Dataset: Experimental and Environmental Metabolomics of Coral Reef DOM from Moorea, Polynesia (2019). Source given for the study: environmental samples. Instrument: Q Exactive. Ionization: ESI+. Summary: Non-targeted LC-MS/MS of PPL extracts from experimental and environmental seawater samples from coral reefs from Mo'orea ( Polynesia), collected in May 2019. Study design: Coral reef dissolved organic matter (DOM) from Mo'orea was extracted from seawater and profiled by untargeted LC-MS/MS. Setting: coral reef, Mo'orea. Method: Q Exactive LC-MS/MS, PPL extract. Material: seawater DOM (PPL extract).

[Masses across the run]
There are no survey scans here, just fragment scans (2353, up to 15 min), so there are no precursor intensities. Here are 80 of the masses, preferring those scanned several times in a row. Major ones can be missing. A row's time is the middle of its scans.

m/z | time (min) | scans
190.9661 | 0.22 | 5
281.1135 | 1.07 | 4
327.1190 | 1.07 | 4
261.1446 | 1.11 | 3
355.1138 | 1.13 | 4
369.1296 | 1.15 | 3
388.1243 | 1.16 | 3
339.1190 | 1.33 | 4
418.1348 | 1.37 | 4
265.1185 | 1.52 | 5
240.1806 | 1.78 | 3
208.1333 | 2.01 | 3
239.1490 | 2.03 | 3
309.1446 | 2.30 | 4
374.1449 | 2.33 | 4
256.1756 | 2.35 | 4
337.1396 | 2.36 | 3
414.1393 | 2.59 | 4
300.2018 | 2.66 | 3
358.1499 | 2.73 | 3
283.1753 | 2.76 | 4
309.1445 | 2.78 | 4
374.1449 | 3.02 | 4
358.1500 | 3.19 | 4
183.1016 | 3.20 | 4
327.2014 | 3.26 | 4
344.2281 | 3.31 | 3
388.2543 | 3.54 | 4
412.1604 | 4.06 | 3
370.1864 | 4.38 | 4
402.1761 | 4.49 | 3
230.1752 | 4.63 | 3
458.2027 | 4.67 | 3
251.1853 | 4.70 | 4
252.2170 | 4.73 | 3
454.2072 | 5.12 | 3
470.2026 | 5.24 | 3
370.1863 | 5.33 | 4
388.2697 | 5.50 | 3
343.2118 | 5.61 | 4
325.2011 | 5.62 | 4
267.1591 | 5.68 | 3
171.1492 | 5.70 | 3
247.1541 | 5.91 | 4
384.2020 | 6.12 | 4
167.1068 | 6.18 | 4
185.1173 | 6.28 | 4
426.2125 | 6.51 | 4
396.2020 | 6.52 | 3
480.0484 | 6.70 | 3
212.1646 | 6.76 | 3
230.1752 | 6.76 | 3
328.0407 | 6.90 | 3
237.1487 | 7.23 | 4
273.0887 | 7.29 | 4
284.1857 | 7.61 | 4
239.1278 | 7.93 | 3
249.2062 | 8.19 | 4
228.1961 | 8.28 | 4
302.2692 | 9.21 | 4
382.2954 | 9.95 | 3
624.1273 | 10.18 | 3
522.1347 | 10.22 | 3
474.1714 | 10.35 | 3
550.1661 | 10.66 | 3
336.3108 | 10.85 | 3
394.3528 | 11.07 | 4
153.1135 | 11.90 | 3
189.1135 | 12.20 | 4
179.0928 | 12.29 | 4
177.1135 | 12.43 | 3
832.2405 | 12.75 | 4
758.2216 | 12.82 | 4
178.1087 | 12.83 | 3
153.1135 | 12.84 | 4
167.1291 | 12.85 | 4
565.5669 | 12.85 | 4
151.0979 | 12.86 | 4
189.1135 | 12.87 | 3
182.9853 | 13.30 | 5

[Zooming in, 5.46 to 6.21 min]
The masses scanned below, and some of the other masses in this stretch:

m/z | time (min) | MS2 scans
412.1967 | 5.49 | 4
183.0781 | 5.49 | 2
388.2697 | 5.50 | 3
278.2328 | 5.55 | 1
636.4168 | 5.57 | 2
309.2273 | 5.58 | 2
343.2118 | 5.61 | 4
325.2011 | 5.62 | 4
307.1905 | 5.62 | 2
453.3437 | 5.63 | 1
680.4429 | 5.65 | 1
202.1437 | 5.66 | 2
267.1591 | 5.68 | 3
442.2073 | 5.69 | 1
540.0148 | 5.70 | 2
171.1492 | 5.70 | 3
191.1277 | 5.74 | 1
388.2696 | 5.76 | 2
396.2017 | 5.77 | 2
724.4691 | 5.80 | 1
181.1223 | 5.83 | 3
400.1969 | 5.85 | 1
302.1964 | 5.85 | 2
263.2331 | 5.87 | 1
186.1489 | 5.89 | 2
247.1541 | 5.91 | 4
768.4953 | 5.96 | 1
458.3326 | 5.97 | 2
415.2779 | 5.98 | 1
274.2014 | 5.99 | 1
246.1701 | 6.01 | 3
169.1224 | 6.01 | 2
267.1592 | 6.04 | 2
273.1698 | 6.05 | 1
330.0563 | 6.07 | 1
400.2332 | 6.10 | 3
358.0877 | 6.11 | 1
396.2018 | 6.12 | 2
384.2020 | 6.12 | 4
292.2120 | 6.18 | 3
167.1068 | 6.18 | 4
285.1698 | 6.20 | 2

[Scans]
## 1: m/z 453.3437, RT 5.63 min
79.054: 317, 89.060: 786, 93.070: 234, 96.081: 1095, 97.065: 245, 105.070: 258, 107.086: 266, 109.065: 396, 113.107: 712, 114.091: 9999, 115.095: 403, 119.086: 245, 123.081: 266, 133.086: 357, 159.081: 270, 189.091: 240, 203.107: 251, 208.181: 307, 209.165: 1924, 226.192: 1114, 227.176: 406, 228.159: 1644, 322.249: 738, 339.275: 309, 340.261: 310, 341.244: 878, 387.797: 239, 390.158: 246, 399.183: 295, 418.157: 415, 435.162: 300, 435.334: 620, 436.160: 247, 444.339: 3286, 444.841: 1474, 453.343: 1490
Tentatively O=C1CCCCCNC(=O)CCCCCNC(=O)CCCCCNC(=O)CCCCCN1 (C24H44N4O4, [M+H]+). Estimated probability 0.54.
Peaks: 96.081: C6H10N+; 113.107: C6H13N2+; 114.091: C6H12NO+; 209.165: C12H21N2O+; 226.192: C12H24N3O+; 227.176: C12H23N2O2+; 228.159: C12H22NO3+; 322.249: C18H32N3O2+; 341.244: C18H33N2O4+; 435.334: C24H43N4O3+; 453.343: C24H45N4O4+ precursor
Possible structures for C24H44N4O4 [M+H]+ (probability): O=C1CCCCCNC(=O)CCCCCNC(=O)CCCCCNC(=O)CCCCCN1 (0.54); not listed (0.46)

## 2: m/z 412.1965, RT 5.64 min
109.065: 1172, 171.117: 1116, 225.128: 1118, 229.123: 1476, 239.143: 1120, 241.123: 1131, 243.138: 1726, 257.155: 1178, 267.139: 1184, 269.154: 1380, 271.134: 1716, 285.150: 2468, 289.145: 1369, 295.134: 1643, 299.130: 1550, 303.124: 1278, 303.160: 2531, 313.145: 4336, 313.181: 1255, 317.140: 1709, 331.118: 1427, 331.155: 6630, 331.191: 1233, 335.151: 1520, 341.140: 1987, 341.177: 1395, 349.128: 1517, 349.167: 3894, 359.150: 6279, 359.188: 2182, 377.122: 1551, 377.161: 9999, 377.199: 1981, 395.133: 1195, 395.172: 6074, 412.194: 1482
C20H30NO8+; most likely C20H26O8 as [M+NH4]+. No structure assigned.

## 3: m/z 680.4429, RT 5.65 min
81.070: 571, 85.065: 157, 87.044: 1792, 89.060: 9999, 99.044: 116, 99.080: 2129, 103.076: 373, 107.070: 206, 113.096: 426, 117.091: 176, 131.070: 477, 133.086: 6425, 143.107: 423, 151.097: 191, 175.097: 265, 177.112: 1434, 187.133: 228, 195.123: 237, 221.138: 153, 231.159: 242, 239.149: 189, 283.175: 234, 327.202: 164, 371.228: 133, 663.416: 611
C30H66NO15+; most likely C30H62O15 as [M+NH4]+. No structure assigned. Estimated probability 0.85. Class: Organooxygen compounds.
Peaks: 81.070: C6H9+; 87.044: C4H7O2+; 89.060: C4H9O2+; 99.080: C6H11O+; 113.096: C7H13O+; 131.070: C6H11O3+; 133.086: C6H13O3+; 143.107: C8H15O2+; 177.112: C8H17O4+; 663.416: C30H63O15+
Possible structures for C30H62O15 [M+NH4]+ (probability): CCOCCOCCOCCOCCOCCOCCOCCOCCOCCOCCOCCOCCOCCOCCO (0.43); OCCOCCOCCOCCOCCOCCOCCCCOCCOCCOCCOCCOCCOCCOCCO (0.17); not listed (0.40)

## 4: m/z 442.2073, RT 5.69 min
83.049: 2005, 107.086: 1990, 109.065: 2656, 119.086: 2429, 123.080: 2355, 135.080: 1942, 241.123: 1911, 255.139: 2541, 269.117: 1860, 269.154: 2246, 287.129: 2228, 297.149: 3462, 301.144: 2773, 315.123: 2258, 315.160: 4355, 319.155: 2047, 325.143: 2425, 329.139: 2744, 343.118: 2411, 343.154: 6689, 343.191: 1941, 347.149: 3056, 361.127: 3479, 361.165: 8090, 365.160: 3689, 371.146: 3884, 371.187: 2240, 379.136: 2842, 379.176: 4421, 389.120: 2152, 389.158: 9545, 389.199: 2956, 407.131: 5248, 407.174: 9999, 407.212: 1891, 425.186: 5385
C21H32NO9+; most likely C21H28O9 as [M+NH4]+. No structure assigned. Estimated probability 0.94.
Peaks: 83.049: C5H7O+; 107.086: C8H11+; 109.065: C7H9O+; 119.086: C9H11+; 123.080: C8H11O+; 135.080: C9H11O+; 241.123: C16H17O2+; 269.154: C18H21O2+; 297.149: C19H21O3+; 301.144: C18H21O4+; 315.123: C18H19O5+; 315.160: C19H23O4+; 319.155: C18H23O5+; 325.143: C20H21O4+; 329.139: C19H21O5+; 343.118: C19H19O6+; 343.154: C20H23O5+; 347.149: C19H23O6+; 361.165: C20H25O6+; 365.160: C19H25O7+; 379.176: C20H27O7+

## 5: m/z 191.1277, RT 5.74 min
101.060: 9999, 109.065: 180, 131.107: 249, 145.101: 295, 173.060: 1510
C9H19O4+; most likely C9H18O4 as [M+H]+. No structure assigned. Estimated probability 0.87.
Peaks: 101.060: C5H9O2+
Possible structures for C9H18O4 [M+H]+ (probability): 1-(1-methoxypropan-2-yloxy)propan-2-yl acetate, COCC(C)OCC(C)OC(C)=O (0.11); not listed (0.89)

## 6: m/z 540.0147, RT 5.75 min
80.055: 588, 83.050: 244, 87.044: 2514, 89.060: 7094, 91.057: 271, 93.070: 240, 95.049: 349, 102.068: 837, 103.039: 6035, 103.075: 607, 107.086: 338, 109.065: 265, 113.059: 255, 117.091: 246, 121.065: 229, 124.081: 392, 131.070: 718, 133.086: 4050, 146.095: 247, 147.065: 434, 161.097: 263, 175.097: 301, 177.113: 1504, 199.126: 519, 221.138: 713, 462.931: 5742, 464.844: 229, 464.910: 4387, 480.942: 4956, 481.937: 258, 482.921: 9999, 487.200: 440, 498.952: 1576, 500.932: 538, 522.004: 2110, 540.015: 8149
Losses from the precursor: H2O to 522.004, C3H9N to 480.942. By mass alone: 133.086 C6H13O3+, 131.070 C6H11O3+, 103.075 C5H11O2+, 103.039 C4H7O3+, 89.060 C4H9O2+, 87.044 C4H7O2+. Often a marker: 133.086 (polyethylene glycol unit), 89.060 (polyethylene glycol unit); isomers are possible.

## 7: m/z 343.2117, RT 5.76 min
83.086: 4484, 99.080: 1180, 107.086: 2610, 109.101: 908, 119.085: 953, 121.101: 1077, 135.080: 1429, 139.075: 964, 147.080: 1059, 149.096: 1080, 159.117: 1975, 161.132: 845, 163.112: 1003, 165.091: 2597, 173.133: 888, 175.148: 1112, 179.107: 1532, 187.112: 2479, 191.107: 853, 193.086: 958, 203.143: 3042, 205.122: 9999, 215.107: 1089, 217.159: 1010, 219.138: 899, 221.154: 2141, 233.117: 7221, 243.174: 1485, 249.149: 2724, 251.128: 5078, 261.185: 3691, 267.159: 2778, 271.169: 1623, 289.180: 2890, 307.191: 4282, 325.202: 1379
Tentative composition C18H31O6+. Estimated probability 0.81.
Peaks: 83.086: C6H11+; 99.080: C6H11O+; 107.086: C8H11+; 109.101: C8H13+; 119.085: C9H11+; 121.101: C9H13+; 135.080: C9H11O+; 139.075: C8H11O2+; 147.080: C10H11O+; 149.096: C10H13O+; 159.117: C12H15+; 161.132: C12H17+; 163.112: C11H15O+; 165.091: C10H13O2+; 173.133: C13H17+; 175.148: C13H19+; 179.107: C11H15O2+; 187.112: C13H15O+; 217.159: C15H21O+; 221.154: C14H21O2+; 243.174: C17H23O+; 249.149: C15H21O3+; 261.185: C17H25O2+; 267.159: C15H23O4+; 271.169: C18H23O2+; 289.180: C18H25O3+; 307.191: C18H27O4+; 325.202: C18H29O5+

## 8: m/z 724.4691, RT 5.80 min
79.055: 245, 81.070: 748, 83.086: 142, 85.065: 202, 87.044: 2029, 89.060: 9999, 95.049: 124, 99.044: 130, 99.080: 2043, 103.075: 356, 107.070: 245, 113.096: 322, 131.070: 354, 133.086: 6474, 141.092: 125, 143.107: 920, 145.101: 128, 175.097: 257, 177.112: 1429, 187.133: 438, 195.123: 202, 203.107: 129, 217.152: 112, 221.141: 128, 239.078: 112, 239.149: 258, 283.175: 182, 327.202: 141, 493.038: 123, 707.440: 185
C32H70NO16+; most likely C32H66O16 as [M+NH4]+. No structure assigned. Estimated probability 0.80. Class: Organooxygen compounds.
Peaks: 81.070: C6H9+; 87.044: C4H7O2+; 89.060: C4H9O2+; 99.080: C6H11O+; 133.086: C6H13O3+; 143.107: C8H15O2+; 177.112: C8H17O4+; 187.133: C10H19O3+

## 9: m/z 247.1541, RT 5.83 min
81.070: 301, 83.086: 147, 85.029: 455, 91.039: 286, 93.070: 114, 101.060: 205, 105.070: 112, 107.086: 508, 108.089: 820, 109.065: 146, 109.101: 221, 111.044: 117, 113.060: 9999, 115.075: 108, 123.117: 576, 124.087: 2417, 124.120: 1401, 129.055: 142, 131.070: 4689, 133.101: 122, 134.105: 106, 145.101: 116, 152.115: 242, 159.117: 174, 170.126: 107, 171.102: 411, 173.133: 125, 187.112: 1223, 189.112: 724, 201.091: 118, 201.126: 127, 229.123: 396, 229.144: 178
C12H23O5+; most likely C12H22O5 as [M+H]+. No structure assigned. Estimated probability 0.80.
Peaks: 85.029: C4H5O2+; 107.086: C8H11+; 113.060: C6H9O2+; 123.117: C9H15+; 131.070: C6H11O3+; 171.102: C9H15O3+; 189.112: C9H17O4+

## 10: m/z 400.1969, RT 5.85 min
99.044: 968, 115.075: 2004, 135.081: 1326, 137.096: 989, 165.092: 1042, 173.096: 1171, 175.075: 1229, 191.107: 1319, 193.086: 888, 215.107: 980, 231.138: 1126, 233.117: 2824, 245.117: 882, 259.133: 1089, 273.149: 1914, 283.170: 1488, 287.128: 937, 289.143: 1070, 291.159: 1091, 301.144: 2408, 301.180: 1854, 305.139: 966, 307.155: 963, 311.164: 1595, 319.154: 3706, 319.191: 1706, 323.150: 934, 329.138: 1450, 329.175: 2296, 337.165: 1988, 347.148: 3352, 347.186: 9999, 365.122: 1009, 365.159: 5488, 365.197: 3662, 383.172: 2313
C19H30NO8+; most likely C19H26O8 as [M+NH4]+. No structure assigned. Estimated probability 0.97.
Peaks: 99.044: C5H7O2+; 115.075: C6H11O2+; 135.081: C9H11O+; 137.096: C9H13O+; 165.092: C10H13O2+; 173.096: C12H13O+; 175.075: C11H11O2+; 191.107: C12H15O2+; 193.086: C11H13O3+; 215.107: C14H15O2+; 231.138: C15H19O2+; 233.117: C14H17O3+; 259.133: C16H19O3+; 273.149: C17H21O3+; 287.128: C17H19O4+; 289.143: C17H21O4+; 291.159: C17H23O4+; 301.144: C18H21O4+; 305.139: C17H21O5+; 307.155: C17H23O5+; 319.154: C18H23O5+; 323.150: C17H23O6+; 329.138: C19H21O5+; 337.165: C18H25O6+; 347.148: C19H23O6+; 365.159: C19H25O7+

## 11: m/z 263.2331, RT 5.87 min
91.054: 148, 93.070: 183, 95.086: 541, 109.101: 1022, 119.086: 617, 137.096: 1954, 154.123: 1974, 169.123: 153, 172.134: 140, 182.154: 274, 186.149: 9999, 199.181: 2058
Tentative formulas, best first: C13H31N2O3+ 0.62. Top candidate: [M+H]+ of C13H30N2O3. Under C13H31N2O3+: assigned ions: 199.181 C11H23N2O+, 186.149 C10H20NO2+, 137.096 C9H13O+, 119.086 C9H11+, 109.101 C8H13+, 95.086 C7H11+.

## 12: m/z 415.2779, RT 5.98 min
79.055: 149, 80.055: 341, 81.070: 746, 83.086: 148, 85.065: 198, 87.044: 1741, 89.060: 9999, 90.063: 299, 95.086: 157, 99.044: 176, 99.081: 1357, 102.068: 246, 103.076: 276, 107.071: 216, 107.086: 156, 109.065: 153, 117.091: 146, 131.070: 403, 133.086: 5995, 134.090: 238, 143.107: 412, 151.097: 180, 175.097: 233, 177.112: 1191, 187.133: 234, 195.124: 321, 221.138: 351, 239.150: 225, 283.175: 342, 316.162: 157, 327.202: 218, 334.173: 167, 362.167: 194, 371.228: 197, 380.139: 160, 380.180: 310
By mass alone: 133.086 C6H13O3+, 99.081 C6H11O+, 89.060 C4H9O2+, 87.044 C4H7O2+, 81.070 C6H9+. Often a marker: 133.086 (polyethylene glycol unit), 89.060 (polyethylene glycol unit); isomers are possible.

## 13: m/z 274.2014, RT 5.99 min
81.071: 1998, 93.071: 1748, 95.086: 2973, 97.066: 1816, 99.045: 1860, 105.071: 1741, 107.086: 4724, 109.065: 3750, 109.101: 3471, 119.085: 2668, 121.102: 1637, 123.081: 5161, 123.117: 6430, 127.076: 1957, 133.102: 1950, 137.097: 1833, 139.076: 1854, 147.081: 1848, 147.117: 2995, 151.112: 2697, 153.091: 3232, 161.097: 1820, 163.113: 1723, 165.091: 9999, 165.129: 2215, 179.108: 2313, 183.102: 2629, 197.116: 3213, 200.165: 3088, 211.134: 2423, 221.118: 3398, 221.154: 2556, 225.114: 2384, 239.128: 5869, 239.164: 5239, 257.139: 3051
Tentative composition C14H28NO4+. Estimated probability 0.89.
Peaks: 81.071: C6H9+; 93.071: C7H9+; 95.086: C7H11+; 97.066: C6H9O+; 99.045: C5H7O2+; 105.071: C8H9+; 107.086: C8H11+; 109.065: C7H9O+; 109.101: C8H13+; 119.085: C9H11+; 123.081: C8H11O+; 123.117: C9H15+; 133.102: C10H13+; 137.097: C9H13O+; 139.076: C8H11O2+; 147.081: C10H11O+; 147.117: C11H15+; 161.097: C11H13O+; 200.165: C11H22NO2+; 221.154: C14H21O2+; 239.164: C14H23O3+

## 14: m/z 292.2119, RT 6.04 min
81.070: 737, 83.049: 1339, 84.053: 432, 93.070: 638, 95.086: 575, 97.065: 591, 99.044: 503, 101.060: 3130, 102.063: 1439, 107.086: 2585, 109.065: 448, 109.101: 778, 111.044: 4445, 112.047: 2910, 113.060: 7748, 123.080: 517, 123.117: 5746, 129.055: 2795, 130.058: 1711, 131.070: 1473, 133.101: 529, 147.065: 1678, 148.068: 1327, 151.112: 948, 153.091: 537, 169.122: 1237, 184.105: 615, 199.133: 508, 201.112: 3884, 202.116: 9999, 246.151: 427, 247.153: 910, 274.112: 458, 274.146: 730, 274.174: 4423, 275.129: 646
C14H30NO5+; most likely C14H26O5 as [M+NH4]+. No structure assigned. Estimated probability 0.92.
Peaks: 81.070: C6H9+; 83.049: C5H7O+; 93.070: C7H9+; 95.086: C7H11+; 97.065: C6H9O+; 99.044: C5H7O2+; 101.060: C5H9O2+; 107.086: C8H11+; 109.065: C7H9O+; 109.101: C8H13+; 111.044: C6H7O2+; 113.060: C6H9O2+; 123.080: C8H11O+; 123.117: C9H15+; 129.055: C6H9O3+; 131.070: C6H11O3+; 133.101: C10H13+; 147.065: C6H11O4+; 151.112: C10H15O+; 153.091: C9H13O2+; 199.133: C11H19O3+; 247.153: C12H23O5+

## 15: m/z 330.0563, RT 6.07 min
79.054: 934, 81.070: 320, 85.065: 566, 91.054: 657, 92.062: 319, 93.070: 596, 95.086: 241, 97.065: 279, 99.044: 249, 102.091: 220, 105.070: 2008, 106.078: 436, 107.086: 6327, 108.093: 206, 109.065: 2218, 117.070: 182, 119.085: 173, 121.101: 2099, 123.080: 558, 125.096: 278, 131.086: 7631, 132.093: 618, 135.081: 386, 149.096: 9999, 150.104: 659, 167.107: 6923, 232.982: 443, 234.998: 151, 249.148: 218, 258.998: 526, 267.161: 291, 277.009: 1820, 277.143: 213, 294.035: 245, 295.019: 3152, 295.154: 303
Losses from the precursor: H2O + NH3 to 295.019. By mass alone: 123.080 C8H11O+, 121.101 C9H13+, 109.065 C7H9O+, 107.086 C8H11+, 105.070 C8H9+, 93.070 C7H9+, 91.054 C7H7+, 85.065 C5H9O+, 79.054 C6H7+. Tentative formulas, best first: C14H17ClNO4S+ 0.34.

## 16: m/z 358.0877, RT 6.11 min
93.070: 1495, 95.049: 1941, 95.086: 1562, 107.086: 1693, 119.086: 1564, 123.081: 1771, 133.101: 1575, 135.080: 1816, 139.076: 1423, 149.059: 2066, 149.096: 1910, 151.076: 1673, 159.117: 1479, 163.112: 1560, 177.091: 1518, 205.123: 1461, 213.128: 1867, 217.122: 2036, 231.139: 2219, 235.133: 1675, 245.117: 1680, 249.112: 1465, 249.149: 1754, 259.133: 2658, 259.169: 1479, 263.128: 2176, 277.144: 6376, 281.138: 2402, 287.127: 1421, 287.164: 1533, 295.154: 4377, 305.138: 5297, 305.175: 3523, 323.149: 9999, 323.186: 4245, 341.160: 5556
By mass alone: 151.076 C9H11O2+, 149.096 C10H13O+, 139.076 C8H11O2+, 135.080 C9H11O+, 133.101 C10H13+, 123.081 C8H11O+, 119.086 C9H11+, 107.086 C8H11+, 95.086 C7H11+, 95.049 C6H7O+, 93.070 C7H9+.

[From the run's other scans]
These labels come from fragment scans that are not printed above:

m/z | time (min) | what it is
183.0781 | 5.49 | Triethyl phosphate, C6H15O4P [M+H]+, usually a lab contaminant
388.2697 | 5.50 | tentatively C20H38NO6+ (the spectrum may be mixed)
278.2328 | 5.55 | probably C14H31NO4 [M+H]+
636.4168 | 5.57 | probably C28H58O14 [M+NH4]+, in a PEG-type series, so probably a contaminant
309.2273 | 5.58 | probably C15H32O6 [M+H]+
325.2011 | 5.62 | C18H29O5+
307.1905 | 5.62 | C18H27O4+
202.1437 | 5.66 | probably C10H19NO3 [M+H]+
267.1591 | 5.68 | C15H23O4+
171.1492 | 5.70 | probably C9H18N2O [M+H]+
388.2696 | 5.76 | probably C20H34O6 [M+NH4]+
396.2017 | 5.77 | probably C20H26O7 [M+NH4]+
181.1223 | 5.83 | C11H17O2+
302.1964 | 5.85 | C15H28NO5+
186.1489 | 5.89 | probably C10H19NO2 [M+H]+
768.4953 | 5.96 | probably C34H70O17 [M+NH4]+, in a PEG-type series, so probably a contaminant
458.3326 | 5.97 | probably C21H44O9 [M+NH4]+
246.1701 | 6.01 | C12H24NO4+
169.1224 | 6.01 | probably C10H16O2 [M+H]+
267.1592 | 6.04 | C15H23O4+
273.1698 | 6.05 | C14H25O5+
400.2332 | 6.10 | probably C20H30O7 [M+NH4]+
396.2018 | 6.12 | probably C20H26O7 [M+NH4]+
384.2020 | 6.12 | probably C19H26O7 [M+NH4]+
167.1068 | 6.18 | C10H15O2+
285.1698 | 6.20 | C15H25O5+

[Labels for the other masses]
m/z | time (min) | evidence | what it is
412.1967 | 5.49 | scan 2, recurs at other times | probably C20H26O8 [M+NH4]+ (perhaps background, or a peak's tail)
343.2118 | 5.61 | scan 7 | tentatively C18H31O6+
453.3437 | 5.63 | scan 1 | tentatively O=C1CCCCCNC(=O)CCCCCNC(=O)CCCCCNC(=O)CCCCCN1, C24H44N4O4 [M+H]+, usually a lab contaminant
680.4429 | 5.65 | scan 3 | probably C30H62O15 [M+NH4]+, in a PEG-type series, so probably a contaminant
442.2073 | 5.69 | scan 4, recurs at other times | probably C21H28O9 [M+NH4]+ (perhaps background, or a peak's tail)
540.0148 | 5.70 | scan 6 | not assigned
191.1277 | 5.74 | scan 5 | probably C9H18O4 [M+H]+
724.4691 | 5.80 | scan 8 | probably C32H66O16 [M+NH4]+, in a PEG-type series, so probably a contaminant
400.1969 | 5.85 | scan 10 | probably C19H26O8 [M+NH4]+
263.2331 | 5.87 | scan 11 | not assigned
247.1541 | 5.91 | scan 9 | probably C12H22O5 [M+H]+
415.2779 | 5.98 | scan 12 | not assigned
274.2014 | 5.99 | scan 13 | tentatively C14H28NO4+
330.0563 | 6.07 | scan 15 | not assigned
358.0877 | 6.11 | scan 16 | not assigned
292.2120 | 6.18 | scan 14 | probably C14H26O5 [M+NH4]+